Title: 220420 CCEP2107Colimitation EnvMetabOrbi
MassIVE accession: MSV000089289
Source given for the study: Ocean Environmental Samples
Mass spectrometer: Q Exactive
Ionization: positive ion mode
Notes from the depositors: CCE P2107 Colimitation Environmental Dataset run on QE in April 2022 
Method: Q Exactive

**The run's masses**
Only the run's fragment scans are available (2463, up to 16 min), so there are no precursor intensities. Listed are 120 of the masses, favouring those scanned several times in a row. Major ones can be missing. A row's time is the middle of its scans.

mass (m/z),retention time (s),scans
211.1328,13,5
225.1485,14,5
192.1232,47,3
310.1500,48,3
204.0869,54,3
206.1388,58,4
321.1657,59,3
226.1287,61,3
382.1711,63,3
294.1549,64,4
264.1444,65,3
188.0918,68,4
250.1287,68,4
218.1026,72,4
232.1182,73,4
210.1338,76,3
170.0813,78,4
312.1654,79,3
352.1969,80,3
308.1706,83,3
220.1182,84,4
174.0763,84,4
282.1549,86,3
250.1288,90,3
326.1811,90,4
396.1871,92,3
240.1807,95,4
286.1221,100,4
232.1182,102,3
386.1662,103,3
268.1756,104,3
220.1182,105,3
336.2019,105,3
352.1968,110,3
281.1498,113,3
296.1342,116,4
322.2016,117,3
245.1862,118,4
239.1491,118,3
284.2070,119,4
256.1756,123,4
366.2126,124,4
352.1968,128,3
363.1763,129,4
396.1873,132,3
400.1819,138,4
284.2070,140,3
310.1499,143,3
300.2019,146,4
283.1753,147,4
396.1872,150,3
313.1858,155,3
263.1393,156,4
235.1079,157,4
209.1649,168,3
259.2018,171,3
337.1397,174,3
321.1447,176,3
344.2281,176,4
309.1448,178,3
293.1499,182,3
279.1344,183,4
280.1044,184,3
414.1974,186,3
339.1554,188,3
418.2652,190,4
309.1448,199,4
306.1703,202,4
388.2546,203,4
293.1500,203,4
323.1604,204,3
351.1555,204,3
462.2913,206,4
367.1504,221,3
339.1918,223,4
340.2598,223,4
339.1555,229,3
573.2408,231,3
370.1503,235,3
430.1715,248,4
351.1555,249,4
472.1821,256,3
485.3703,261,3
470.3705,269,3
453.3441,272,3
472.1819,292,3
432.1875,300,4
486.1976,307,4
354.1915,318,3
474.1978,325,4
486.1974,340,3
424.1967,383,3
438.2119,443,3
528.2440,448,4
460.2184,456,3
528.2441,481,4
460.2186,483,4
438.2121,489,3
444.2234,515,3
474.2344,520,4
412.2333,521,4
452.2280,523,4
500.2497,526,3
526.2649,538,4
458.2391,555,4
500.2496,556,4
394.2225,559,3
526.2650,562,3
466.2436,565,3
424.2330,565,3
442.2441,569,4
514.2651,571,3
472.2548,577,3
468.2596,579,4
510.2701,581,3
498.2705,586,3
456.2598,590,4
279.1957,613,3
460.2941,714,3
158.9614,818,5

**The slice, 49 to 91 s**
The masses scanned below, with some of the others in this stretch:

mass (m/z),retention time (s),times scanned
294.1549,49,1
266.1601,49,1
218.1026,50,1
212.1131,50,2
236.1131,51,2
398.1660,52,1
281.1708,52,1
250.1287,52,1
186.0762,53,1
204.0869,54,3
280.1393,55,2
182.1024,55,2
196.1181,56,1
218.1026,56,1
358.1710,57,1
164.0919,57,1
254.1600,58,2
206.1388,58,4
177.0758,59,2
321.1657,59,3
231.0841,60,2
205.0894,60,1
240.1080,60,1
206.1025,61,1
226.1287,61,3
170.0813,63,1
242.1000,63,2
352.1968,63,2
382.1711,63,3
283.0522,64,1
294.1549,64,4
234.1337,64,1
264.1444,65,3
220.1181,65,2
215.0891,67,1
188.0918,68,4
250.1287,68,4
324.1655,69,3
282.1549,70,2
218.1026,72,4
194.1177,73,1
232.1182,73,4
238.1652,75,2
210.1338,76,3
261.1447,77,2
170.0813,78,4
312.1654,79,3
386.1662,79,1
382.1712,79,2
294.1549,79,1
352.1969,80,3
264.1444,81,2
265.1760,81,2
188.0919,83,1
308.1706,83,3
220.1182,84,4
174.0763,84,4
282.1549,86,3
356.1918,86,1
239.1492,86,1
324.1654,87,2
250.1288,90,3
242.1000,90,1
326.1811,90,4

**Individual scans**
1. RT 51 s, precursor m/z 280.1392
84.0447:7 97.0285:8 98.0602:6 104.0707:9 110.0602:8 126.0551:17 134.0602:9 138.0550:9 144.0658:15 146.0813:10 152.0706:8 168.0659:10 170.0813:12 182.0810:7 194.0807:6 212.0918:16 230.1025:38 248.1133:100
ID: C11H22NO7+; most likely C11H21NO7 as [M+H]+. No structure assigned.
Peak formulas, by exact mass:
  84.0447 C4H6NO+
  97.0285 C5H5O2+
  98.0602 C5H8NO+
  104.0707 C4H10NO2+
  110.0602 C6H8NO+
  126.0551 C6H8NO2+
  134.0602 C8H8NO+
  138.0550 C7H8NO2+
  144.0658 C6H10NO3+
  146.0813 C6H12NO3+
  152.0706 C8H10NO2+
  168.0659 C8H10NO3+
  170.0813 C8H12NO3+
  182.0810 C9H12NO3+
  194.0807 C10H12NO3+
  212.0918 C10H14NO4+
  230.1025 C10H16NO5+
  248.1133 C10H18NO6+

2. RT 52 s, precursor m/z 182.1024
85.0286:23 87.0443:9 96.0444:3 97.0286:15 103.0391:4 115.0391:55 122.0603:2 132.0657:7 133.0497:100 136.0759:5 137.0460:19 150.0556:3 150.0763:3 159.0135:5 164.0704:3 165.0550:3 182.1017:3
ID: C6H16NO5+; most likely C6H12O5 as [M+NH4]+. No structure assigned. Likely class: Organooxygen compounds.
Chance of each structure for C6H12O5 [M+NH4]+:
  0.23 Methyl alpha-arabinofuranoside, COC1OC(CO)C(O)C1O
  0.21 COC1OCC(O)C(O)C1O
  0.03 2-(hydroxymethyl)-2-methoxyoxolane-3,4-diol, COC1(CO)OCC(O)C1O
  0.03 4-(hydroxymethyl)-2-methoxyoxolane-3,4-diol, COC1OCC(O)(CO)C1O (in silico)
  0.50 other
Peak formulas, by exact mass:
  85.0286 C4H5O2+
  87.0443 C4H7O2+
  97.0286 C5H5O2+
  103.0391 C4H7O3+
  115.0391 C5H7O3+
  133.0497 C5H9O4+
  182.1017 C6H16NO5+ (precursor)

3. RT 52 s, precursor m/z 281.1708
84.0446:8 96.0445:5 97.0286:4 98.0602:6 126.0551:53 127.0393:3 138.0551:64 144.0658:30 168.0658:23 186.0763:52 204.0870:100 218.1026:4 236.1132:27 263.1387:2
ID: C11H25N2O6+; most likely C11H21NO6 as [M+NH4]+. No structure assigned.
Chance of each structure for C11H21NO6 [M+NH4]+:
  0.41 CC(=O)NC1C(OC(C)C)OC(CO)C(O)C1O
  0.26 CCCOC1OC(CO)C(O)C(O)C1NC(C)=O
  0.33 other
Peak formulas, by exact mass:
  84.0446 C4H6NO+
  96.0445 C5H6NO+
  97.0286 C5H5O2+
  98.0602 C5H8NO+
  126.0551 C6H8NO2+
  138.0551 C7H8NO2+
  144.0658 C6H10NO3+
  168.0658 C8H10NO3+
  186.0763 C8H12NO4+
  204.0870 C8H14NO5+
  218.1026 C9H16NO5+
  236.1132 C9H18NO6+

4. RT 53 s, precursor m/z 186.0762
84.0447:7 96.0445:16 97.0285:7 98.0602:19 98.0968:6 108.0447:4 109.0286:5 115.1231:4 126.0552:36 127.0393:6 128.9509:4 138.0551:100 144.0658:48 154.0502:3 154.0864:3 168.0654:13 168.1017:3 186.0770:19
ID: Ion formula C8H12NO4+; adduct and structure open. Likely class: Organooxygen compounds. May be an in-source fragment.
Peak formulas, by exact mass:
  84.0447 C4H6NO+
  96.0445 C5H6NO+
  97.0285 C5H5O2+
  98.0602 C5H8NO+
  98.0968 C6H12N+
  108.0447 C6H6NO+
  109.0286 C6H5O2+
  126.0552 C6H8NO2+
  127.0393 C6H7O3+
  138.0551 C7H8NO2+
  144.0658 C6H10NO3+
  168.0654 C8H10NO3+
  186.0770 C8H12NO4+ (precursor)

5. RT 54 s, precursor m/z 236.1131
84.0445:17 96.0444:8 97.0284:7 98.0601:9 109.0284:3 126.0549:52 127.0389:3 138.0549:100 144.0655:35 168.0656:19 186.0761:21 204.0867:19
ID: [M+H]+ of Methyl 2-acetamido-2-deoxy-beta-D-glucopyranoside (C9H17NO6); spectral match. C(C)(=O)NC1C(OC)OC(CO)C(O)C1O No standard was run, so an isomer is possible.
Peak formulas, by exact mass:
  84.0445 C4H6NO+
  96.0444 C5H6NO+
  126.0549 C6H8NO2+
  138.0549 C7H8NO2+
  144.0655 C6H10NO3+
  168.0656 C8H10NO3+
  186.0761 C8H12NO4+
  204.0867 C8H14NO5+ HexNAc oxonium

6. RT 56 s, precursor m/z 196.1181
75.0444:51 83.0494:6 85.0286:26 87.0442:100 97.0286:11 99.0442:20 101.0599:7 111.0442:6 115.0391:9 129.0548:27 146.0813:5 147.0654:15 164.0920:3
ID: Ion formula C7H18NO5+; adduct and structure open. Likely class: Organooxygen compounds.
Peak formulas, by exact mass:
  75.0444 C3H7O2+
  83.0494 C5H7O+
  85.0286 C4H5O2+
  87.0442 C4H7O2+
  97.0286 C5H5O2+
  99.0442 C5H7O2+
  101.0599 C5H9O2+
  111.0442 C6H7O2+
  115.0391 C5H7O3+
  129.0548 C6H9O3+
  147.0654 C6H11O4+

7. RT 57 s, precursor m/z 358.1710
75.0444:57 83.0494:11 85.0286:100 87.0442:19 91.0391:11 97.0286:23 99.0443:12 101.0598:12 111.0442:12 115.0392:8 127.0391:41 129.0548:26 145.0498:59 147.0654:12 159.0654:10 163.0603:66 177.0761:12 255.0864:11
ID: C13H28NO10+; most likely C13H24O10 as [M+NH4]+. No structure assigned. Likely class: Organooxygen compounds.
Peak formulas, by exact mass:
  75.0444 C3H7O2+
  83.0494 C5H7O+
  85.0286 C4H5O2+
  87.0442 C4H7O2+
  91.0391 C3H7O3+
  97.0286 C5H5O2+
  99.0443 C5H7O2+
  101.0598 C5H9O2+
  111.0442 C6H7O2+
  115.0392 C5H7O3+
  127.0391 C6H7O3+
  129.0548 C6H9O3+
  145.0498 C6H9O4+
  147.0654 C6H11O4+
  159.0654 C7H11O4+
  163.0603 C6H11O5+
  177.0761 C7H13O5+
  255.0864 C12H15O6+

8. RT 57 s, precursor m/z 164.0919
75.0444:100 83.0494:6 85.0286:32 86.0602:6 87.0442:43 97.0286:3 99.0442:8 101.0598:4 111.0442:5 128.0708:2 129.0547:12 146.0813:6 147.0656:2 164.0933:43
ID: Ion formula C6H14NO4+; adduct and structure open. Likely class: Organooxygen compounds.
Peak formulas, by exact mass:
  75.0444 C3H7O2+
  83.0494 C5H7O+
  85.0286 C4H5O2+
  86.0602 C4H8NO+
  87.0442 C4H7O2+
  99.0442 C5H7O2+
  111.0442 C6H7O2+
  129.0547 C6H9O3+
  146.0813 C6H12NO3+
  164.0933 C6H14NO4+ (precursor)

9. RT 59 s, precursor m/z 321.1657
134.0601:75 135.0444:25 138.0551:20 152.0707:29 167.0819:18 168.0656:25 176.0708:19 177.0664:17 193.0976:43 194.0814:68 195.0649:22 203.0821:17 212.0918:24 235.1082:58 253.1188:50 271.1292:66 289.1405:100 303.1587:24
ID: C13H25N2O7+; most likely C13H24N2O7 as [M+H]+. No structure assigned.
Peak formulas, by exact mass:
  134.0601 C8H8NO+
  135.0444 C8H7O2+
  138.0551 C7H8NO2+
  152.0707 C8H10NO2+
  167.0819 C8H11N2O2+
  168.0656 C8H10NO3+
  176.0708 C10H10NO2+
  193.0976 C10H13N2O2+
  194.0814 C10H12NO3+
  195.0649 C10H11O4+
  203.0821 C11H11N2O2+
  212.0918 C10H14NO4+
  235.1082 C12H15N2O3+
  253.1188 C12H17N2O4+
  271.1292 C12H19N2O5+
  289.1405 C12H21N2O6+

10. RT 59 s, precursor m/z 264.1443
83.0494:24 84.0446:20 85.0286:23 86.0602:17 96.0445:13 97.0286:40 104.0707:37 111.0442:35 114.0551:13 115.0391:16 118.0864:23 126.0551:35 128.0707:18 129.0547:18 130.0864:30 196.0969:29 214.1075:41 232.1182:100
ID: Ion formula C11H22NO6+; adduct and structure open.
Peak formulas, by exact mass:
  83.0494 C5H7O+
  84.0446 C4H6NO+
  85.0286 C4H5O2+
  86.0602 C4H8NO+
  96.0445 C5H6NO+
  97.0286 C5H5O2+
  104.0707 C4H10NO2+
  111.0442 C6H7O2+
  114.0551 C5H8NO2+
  115.0391 C5H7O3+
  118.0864 C5H12NO2+
  126.0551 C6H8NO2+
  128.0707 C6H10NO2+
  129.0547 C6H9O3+
  130.0864 C6H12NO2+
  196.0969 C10H14NO3+
  214.1075 C10H16NO4+
  232.1182 C10H18NO5+

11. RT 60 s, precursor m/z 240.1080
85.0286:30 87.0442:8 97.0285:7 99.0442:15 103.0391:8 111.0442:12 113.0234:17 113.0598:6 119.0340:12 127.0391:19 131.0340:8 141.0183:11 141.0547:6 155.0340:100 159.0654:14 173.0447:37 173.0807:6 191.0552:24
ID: C8H18NO7+; most likely C8H14O7 as [M+NH4]+. No structure assigned.
Peak formulas, by exact mass:
  85.0286 C4H5O2+
  87.0442 C4H7O2+
  97.0285 C5H5O2+
  99.0442 C5H7O2+
  103.0391 C4H7O3+
  111.0442 C6H7O2+
  113.0234 C5H5O3+
  113.0598 C6H9O2+
  119.0340 C4H7O4+
  127.0391 C6H7O3+
  131.0340 C5H7O4+
  141.0183 C6H5O4+
  141.0547 C7H9O3+
  155.0340 C7H7O4+
  159.0654 C7H11O4+
  173.0447 C7H9O5+
  191.0552 C7H11O6+

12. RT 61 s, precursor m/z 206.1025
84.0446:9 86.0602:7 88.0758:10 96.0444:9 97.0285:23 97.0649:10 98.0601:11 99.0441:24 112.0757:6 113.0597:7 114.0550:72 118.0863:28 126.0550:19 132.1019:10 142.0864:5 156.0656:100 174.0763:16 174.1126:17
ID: Ion formula C8H16NO5+; adduct and structure open.
Peak formulas, by exact mass:
  84.0446 C4H6NO+
  86.0602 C4H8NO+
  88.0758 C4H10NO+
  96.0444 C5H6NO+
  97.0285 C5H5O2+
  97.0649 C6H9O+
  98.0601 C5H8NO+
  99.0441 C5H7O2+
  112.0757 C6H10NO+
  113.0597 C6H9O2+
  114.0550 C5H8NO2+
  118.0863 C5H12NO2+
  126.0550 C6H8NO2+
  132.1019 C6H14NO2+
  142.0864 C7H12NO2+
  156.0656 C7H10NO3+
  174.0763 C7H12NO4+

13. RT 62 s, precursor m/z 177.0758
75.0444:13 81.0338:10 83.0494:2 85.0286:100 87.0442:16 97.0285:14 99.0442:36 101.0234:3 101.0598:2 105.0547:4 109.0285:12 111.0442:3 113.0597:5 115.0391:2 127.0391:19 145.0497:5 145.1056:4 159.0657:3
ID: Ion formula C7H13O5+; adduct and structure open. May be an in-source fragment.
Peak formulas, by exact mass:
  75.0444 C3H7O2+
  81.0338 C5H5O+
  85.0286 C4H5O2+
  87.0442 C4H7O2+
  97.0285 C5H5O2+
  99.0442 C5H7O2+
  105.0547 C4H9O3+
  109.0285 C6H5O2+
  113.0597 C6H9O2+
  127.0391 C6H7O3+
  145.0497 C6H9O4+

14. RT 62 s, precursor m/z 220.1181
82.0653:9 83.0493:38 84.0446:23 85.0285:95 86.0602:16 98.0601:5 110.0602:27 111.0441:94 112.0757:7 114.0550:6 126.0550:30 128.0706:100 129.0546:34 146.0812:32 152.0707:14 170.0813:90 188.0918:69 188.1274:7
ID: C9H18NO5+; most likely C9H17NO5 as [M+H]+. No structure assigned. Likely class: Organooxygen compounds.
Peak formulas, by exact mass:
  82.0653 C5H8N+
  83.0493 C5H7O+
  84.0446 C4H6NO+
  85.0285 C4H5O2+
  86.0602 C4H8NO+
  98.0601 C5H8NO+
  110.0602 C6H8NO+
  111.0441 C6H7O2+
  112.0757 C6H10NO+
  114.0550 C5H8NO2+
  126.0550 C6H8NO2+
  128.0706 C6H10NO2+
  129.0546 C6H9O3+
  146.0812 C6H12NO3+
  152.0707 C8H10NO2+
  170.0813 C8H12NO3+
  188.0918 C8H14NO4+

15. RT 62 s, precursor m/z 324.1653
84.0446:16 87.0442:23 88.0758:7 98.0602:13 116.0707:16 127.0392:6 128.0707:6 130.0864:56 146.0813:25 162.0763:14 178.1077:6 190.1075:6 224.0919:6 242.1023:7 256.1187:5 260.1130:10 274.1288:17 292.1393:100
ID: Ion formula C13H26NO8+; adduct and structure open. Likely class: Organooxygen compounds.
Peak formulas, by exact mass:
  84.0446 C4H6NO+
  87.0442 C4H7O2+
  88.0758 C4H10NO+
  98.0602 C5H8NO+
  116.0707 C5H10NO2+
  127.0392 C6H7O3+
  128.0707 C6H10NO2+
  130.0864 C6H12NO2+
  146.0813 C6H12NO3+
  162.0763 C6H12NO4+
  178.1077 C7H16NO4+
  190.1075 C8H16NO4+
  224.0919 C11H14NO4+
  242.1023 C11H16NO5+
  256.1187 C12H18NO5+
  260.1130 C11H18NO6+
  274.1288 C12H20NO6+
  292.1393 C12H22NO7+

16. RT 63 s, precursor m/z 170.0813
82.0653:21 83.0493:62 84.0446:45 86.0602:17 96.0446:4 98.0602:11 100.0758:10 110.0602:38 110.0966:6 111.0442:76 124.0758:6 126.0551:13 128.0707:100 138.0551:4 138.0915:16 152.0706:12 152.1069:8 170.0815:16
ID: Level 3: related to the [M+H]+ ion of 2-Acetamidophenol, CC(=O)Nc1ccccc1O, with +H2O (+18.0106 Da). That gives C8H12NO3+. The link is tentative.
Peak formulas, by exact mass:
  82.0653 C5H8N+
  83.0493 C5H7O+
  98.0602 C5H8NO+
  100.0758 C5H10NO+
  110.0602 C6H8NO+
  111.0442 C6H7O2+
  128.0707 C6H10NO2+
  152.0706 C8H10NO2+
  170.0815 C8H12NO3+ (precursor)

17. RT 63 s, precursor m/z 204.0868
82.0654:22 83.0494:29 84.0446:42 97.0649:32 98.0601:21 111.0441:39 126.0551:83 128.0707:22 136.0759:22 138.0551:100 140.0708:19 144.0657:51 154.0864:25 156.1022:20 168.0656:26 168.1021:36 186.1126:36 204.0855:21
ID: Ion formula C8H14NO5+; adduct and structure open.
Peak formulas, by exact mass:
  82.0654 C5H8N+
  83.0494 C5H7O+
  84.0446 C4H6NO+
  97.0649 C6H9O+
  98.0601 C5H8NO+
  111.0441 C6H7O2+
  126.0551 C6H8NO2+
  128.0707 C6H10NO2+
  138.0551 C7H8NO2+
  140.0708 C7H10NO2+
  144.0657 C6H10NO3+
  168.0656 C8H10NO3+
  204.0855 C8H14NO5+ (precursor)

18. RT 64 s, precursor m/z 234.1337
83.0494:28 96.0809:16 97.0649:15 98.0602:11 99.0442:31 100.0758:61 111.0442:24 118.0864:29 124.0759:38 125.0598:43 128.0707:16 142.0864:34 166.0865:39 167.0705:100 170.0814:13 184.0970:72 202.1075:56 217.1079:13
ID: C10H20NO5+; most likely C10H19NO5 as [M+H]+. No structure assigned. Likely class: Organooxygen compounds.
Peak formulas, by exact mass:
  83.0494 C5H7O+
  96.0809 C6H10N+
  97.0649 C6H9O+
  98.0602 C5H8NO+
  99.0442 C5H7O2+
  100.0758 C5H10NO+
  111.0442 C6H7O2+
  118.0864 C5H12NO2+
  124.0759 C7H10NO+
  125.0598 C7H9O2+
  128.0707 C6H10NO2+
  142.0864 C7H12NO2+
  166.0865 C9H12NO2+
  167.0705 C9H11O3+
  170.0814 C8H12NO3+
  184.0970 C9H14NO3+
  202.1075 C9H16NO4+
  217.1079 C10H17O5+

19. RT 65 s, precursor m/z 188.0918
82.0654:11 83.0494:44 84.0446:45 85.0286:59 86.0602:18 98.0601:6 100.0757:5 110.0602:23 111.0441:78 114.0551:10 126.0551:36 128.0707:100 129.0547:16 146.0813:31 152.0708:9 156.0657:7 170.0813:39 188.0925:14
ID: Ion formula C8H14NO4+; adduct and structure open. Likely class: Organooxygen compounds. May be an in-source fragment.
Peak formulas, by exact mass:
  82.0654 C5H8N+
  83.0494 C5H7O+
  84.0446 C4H6NO+
  85.0286 C4H5O2+
  86.0602 C4H8NO+
  98.0601 C5H8NO+
  100.0757 C5H10NO+
  110.0602 C6H8NO+
  111.0441 C6H7O2+
  114.0551 C5H8NO2+
  126.0551 C6H8NO2+
  128.0707 C6H10NO2+
  129.0547 C6H9O3+
  146.0813 C6H12NO3+
  152.0708 C8H10NO2+
  156.0657 C7H10NO3+
  170.0813 C8H12NO3+
  188.0925 C8H14NO4+ (precursor)

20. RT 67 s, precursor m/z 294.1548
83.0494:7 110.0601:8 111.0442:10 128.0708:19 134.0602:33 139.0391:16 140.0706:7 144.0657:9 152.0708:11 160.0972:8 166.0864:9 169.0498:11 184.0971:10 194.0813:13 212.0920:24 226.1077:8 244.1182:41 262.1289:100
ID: Ion formula C12H24NO7+; adduct and structure open.
Peak formulas, by exact mass:
  83.0494 C5H7O+
  110.0601 C6H8NO+
  111.0442 C6H7O2+
  128.0708 C6H10NO2+
  134.0602 C8H8NO+
  139.0391 C7H7O3+
  140.0706 C7H10NO2+
  144.0657 C6H10NO3+
  152.0708 C8H10NO2+
  160.0972 C7H14NO3+
  166.0864 C9H12NO2+
  184.0971 C9H14NO3+
  194.0813 C10H12NO3+
  212.0920 C10H14NO4+
  226.1077 C11H16NO4+
  244.1182 C11H18NO5+
  262.1289 C11H20NO6+

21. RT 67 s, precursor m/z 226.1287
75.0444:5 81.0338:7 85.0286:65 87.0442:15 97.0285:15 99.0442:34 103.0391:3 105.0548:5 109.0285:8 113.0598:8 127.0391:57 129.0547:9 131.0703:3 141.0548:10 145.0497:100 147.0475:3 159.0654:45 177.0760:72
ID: C8H20NO6+; most likely C8H16O6 as [M+NH4]+. No structure assigned.
Peak formulas, by exact mass:
  75.0444 C3H7O2+
  81.0338 C5H5O+
  85.0286 C4H5O2+
  87.0442 C4H7O2+
  97.0285 C5H5O2+
  99.0442 C5H7O2+
  105.0548 C4H9O3+
  109.0285 C6H5O2+
  113.0598 C6H9O2+
  127.0391 C6H7O3+
  129.0547 C6H9O3+
  141.0548 C7H9O3+
  145.0497 C6H9O4+
  159.0654 C7H11O4+
  177.0760 C7H13O5+

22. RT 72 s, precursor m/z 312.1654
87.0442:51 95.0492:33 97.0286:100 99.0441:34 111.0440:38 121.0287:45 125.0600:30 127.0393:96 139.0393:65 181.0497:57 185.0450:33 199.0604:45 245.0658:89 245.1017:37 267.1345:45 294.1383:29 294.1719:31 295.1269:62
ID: Ion formula probably C12H26NO8+. This ion alone may not settle the call.
Peak formulas, by exact mass:
  87.0442 C4H7O2+
  95.0492 C6H7O+
  97.0286 C5H5O2+
  99.0441 C5H7O2+
  111.0440 C6H7O2+
  121.0287 C7H5O2+
  125.0600 C7H9O2+
  127.0393 C6H7O3+
  139.0393 C7H7O3+
  181.0497 C9H9O4+
  199.0604 C9H11O5+
  245.1017 C11H17O6+

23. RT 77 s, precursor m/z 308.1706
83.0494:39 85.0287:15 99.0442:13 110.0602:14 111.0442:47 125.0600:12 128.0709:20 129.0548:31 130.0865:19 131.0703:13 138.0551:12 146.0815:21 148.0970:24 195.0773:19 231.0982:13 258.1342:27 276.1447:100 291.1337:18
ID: Losses from the precursor: CH4O to 276.1447. Ranked ion formulas (unconfirmed): C13H26NO7+, score 0.76. If C13H26NO7+: assigned ions: 276.1447 C12H22NO6+, 258.1342 C12H20NO5+, 131.0703 C6H11O3+, 129.0548 C6H9O3+, 125.0600 C7H9O2+, 111.0442 C6H7O2+, 99.0442 C5H7O2+, 85.0287 C4H5O2+, 83.0494 C5H7O+. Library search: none.

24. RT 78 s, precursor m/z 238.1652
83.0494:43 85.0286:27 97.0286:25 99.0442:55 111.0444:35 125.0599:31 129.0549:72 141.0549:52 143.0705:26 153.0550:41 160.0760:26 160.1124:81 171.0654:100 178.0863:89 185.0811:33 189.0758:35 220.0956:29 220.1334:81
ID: Ion formula probably C10H24NO5+. This ion alone may not settle the call.

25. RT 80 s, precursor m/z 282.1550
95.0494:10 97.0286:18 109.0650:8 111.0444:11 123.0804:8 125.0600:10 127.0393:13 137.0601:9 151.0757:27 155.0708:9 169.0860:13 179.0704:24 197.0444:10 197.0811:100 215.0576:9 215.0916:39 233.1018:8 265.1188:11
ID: Ion formula probably C11H24NO7+.
Peak formulas, by exact mass:
  95.0494 C6H7O+
  97.0286 C5H5O2+
  109.0650 C7H9O+
  111.0444 C6H7O2+
  123.0804 C8H11O+
  125.0600 C7H9O2+
  127.0393 C6H7O3+
  137.0601 C8H9O2+
  151.0757 C9H11O2+
  155.0708 C8H11O3+
  169.0860 C9H13O3+
  179.0704 C10H11O3+
  197.0811 C10H13O4+
  215.0916 C10H15O5+
  233.1018 C10H17O6+

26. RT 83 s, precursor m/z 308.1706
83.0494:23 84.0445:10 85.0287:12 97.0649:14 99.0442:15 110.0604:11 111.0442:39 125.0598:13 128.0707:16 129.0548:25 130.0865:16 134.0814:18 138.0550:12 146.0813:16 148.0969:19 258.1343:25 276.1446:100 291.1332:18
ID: Losses from the precursor: CH4O to 276.1446. Ranked ion formulas (unconfirmed): C13H26NO7+, score 0.85. If C13H26NO7+: peaks explained: 276.1446 C12H22NO6+, 258.1343 C12H20NO5+, 129.0548 C6H9O3+, 125.0598 C7H9O2+, 111.0442 C6H7O2+, 99.0442 C5H7O2+, 97.0649 C6H9O+, 85.0287 C4H5O2+, 83.0494 C5H7O+. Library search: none.

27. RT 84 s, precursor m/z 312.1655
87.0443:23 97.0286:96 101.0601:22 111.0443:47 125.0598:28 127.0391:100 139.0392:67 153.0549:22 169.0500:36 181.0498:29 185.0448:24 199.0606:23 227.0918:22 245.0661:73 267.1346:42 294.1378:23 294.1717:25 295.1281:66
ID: Ion formula probably C12H26NO8+. This ion alone may not settle the call.
Peak formulas, by exact mass:
  87.0443 C4H7O2+
  97.0286 C5H5O2+
  101.0601 C5H9O2+
  111.0443 C6H7O2+
  125.0598 C7H9O2+
  127.0391 C6H7O3+
  139.0392 C7H7O3+
  153.0549 C8H9O3+
  169.0500 C8H9O4+
  181.0498 C9H9O4+
  199.0606 C9H11O5+
  227.0918 C11H15O5+

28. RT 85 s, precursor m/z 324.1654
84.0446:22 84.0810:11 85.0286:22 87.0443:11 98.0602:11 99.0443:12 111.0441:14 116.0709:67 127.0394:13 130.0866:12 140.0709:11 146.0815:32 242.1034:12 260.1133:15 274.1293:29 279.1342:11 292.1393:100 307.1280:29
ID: C13H26NO8+; most likely C13H25NO8 as [M+H]+. No structure assigned. A better scan would help confirm this.
Peak formulas, by exact mass:
  84.0446 C4H6NO+
  84.0810 C5H10N+
  85.0286 C4H5O2+
  87.0443 C4H7O2+
  98.0602 C5H8NO+
  99.0443 C5H7O2+
  111.0441 C6H7O2+
  116.0709 C5H10NO2+
  127.0394 C6H7O3+
  130.0866 C6H12NO2+
  140.0709 C7H10NO2+
  146.0815 C6H12NO3+
  242.1034 C11H16NO5+
  260.1133 C11H18NO6+
  274.1293 C12H20NO6+
  292.1393 C12H22NO7+

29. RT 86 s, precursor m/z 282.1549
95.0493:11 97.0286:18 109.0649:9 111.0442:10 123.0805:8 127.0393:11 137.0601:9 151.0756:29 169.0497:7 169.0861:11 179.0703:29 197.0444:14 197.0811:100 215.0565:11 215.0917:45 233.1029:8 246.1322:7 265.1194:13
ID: Ion formula probably C11H24NO7+.
Peak formulas, by exact mass:
  95.0493 C6H7O+
  97.0286 C5H5O2+
  109.0649 C7H9O+
  111.0442 C6H7O2+
  123.0805 C8H11O+
  127.0393 C6H7O3+
  137.0601 C8H9O2+
  151.0756 C9H11O2+
  169.0497 C8H9O4+
  169.0861 C9H13O3+
  179.0703 C10H11O3+
  197.0811 C10H13O4+
  215.0917 C10H15O5+
  233.1029 C10H17O6+

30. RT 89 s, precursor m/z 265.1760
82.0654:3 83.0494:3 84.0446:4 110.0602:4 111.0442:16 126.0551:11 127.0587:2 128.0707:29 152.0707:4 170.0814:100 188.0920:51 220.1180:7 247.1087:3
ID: C11H25N2O5+; most likely C11H21NO5 as [M+NH4]+. No structure assigned.
Peak formulas, by exact mass:
  110.0602 C6H8NO+
  111.0442 C6H7O2+
  126.0551 C6H8NO2+
  128.0707 C6H10NO2+
  152.0707 C8H10NO2+
  170.0814 C8H12NO3+
  188.0920 C8H14NO4+
  220.1180 C9H18NO5+

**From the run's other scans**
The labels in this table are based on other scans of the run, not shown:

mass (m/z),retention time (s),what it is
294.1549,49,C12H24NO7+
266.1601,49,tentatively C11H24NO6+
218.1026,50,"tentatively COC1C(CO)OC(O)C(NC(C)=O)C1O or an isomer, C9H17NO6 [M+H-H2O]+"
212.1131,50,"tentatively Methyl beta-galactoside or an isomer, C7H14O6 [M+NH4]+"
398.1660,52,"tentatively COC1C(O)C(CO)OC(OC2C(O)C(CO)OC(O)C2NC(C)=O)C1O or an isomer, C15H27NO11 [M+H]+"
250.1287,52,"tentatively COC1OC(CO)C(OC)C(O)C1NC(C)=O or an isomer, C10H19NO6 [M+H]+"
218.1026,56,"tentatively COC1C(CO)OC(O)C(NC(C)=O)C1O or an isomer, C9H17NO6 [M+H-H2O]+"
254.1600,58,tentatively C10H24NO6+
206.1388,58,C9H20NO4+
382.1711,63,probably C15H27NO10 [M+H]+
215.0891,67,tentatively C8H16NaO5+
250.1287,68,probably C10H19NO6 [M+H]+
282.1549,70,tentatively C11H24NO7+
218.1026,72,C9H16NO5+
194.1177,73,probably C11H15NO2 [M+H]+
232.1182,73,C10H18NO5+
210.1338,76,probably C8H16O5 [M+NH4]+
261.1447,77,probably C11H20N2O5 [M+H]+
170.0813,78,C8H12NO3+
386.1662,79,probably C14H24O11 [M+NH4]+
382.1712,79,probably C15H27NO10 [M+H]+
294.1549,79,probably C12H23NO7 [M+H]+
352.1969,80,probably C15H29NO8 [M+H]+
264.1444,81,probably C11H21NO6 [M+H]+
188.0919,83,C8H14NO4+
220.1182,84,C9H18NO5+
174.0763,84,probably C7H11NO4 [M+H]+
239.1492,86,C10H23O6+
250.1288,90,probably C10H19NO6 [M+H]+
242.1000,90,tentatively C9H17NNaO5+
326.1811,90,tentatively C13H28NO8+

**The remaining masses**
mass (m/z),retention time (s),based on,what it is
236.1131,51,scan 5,"putatively Methyl 2-acetamido-2-deoxy-beta-D-glucopyranoside, C9H17NO6 [M+H]+"
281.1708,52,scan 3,probably C11H21NO6 [M+NH4]+
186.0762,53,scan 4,C8H12NO4+
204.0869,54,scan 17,C8H14NO5+
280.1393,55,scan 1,probably C11H21NO7 [M+H]+
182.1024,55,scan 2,probably C6H12O5 [M+NH4]+
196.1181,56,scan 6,C7H18NO5+
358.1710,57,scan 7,probably C13H24O10 [M+NH4]+
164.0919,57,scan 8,C6H14NO4+
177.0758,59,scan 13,C7H13O5+
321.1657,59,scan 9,probably C13H24N2O7 [M+H]+
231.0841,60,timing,probably [M+Na]+ of the molecule that gives 226.1287 (C8H16O6)
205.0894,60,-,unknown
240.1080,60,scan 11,probably C8H14O7 [M+NH4]+
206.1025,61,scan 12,C8H16NO5+
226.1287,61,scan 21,probably C8H16O6 [M+NH4]+
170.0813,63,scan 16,C8H12NO3+
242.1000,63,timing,probably [M+Na]+ of the molecule that gives 220.1181 (C9H17NO5)
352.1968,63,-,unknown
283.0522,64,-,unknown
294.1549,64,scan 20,C12H24NO7+
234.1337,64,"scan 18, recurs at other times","probably C10H19NO5 [M+H]+ (perhaps background, or a peak's tail)"
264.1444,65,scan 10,C11H22NO6+
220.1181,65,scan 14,probably C9H17NO5 [M+H]+
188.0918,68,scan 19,C8H14NO4+
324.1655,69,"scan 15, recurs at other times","C13H26NO8+ (perhaps background, or a peak's tail)"
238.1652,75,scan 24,tentatively C10H24NO5+
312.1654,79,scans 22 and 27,tentatively C12H26NO8+
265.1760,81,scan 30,probably C11H21NO5 [M+NH4]+
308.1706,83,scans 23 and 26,unknown
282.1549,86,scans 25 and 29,tentatively C11H24NO7+
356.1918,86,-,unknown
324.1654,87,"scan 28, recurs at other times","probably C13H25NO8 [M+H]+ (perhaps background, or a peak's tail)"

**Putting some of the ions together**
- At 61 s, 2 masses probably come from one molecule, C8H16O6: 226.1287 [M+NH4]+ and 231.0841 [M+Na]+.
- At 65 s, 2 masses probably come from one molecule, C9H17NO5: 220.1181 [M+H]+ and 242.1000 [M+Na]+.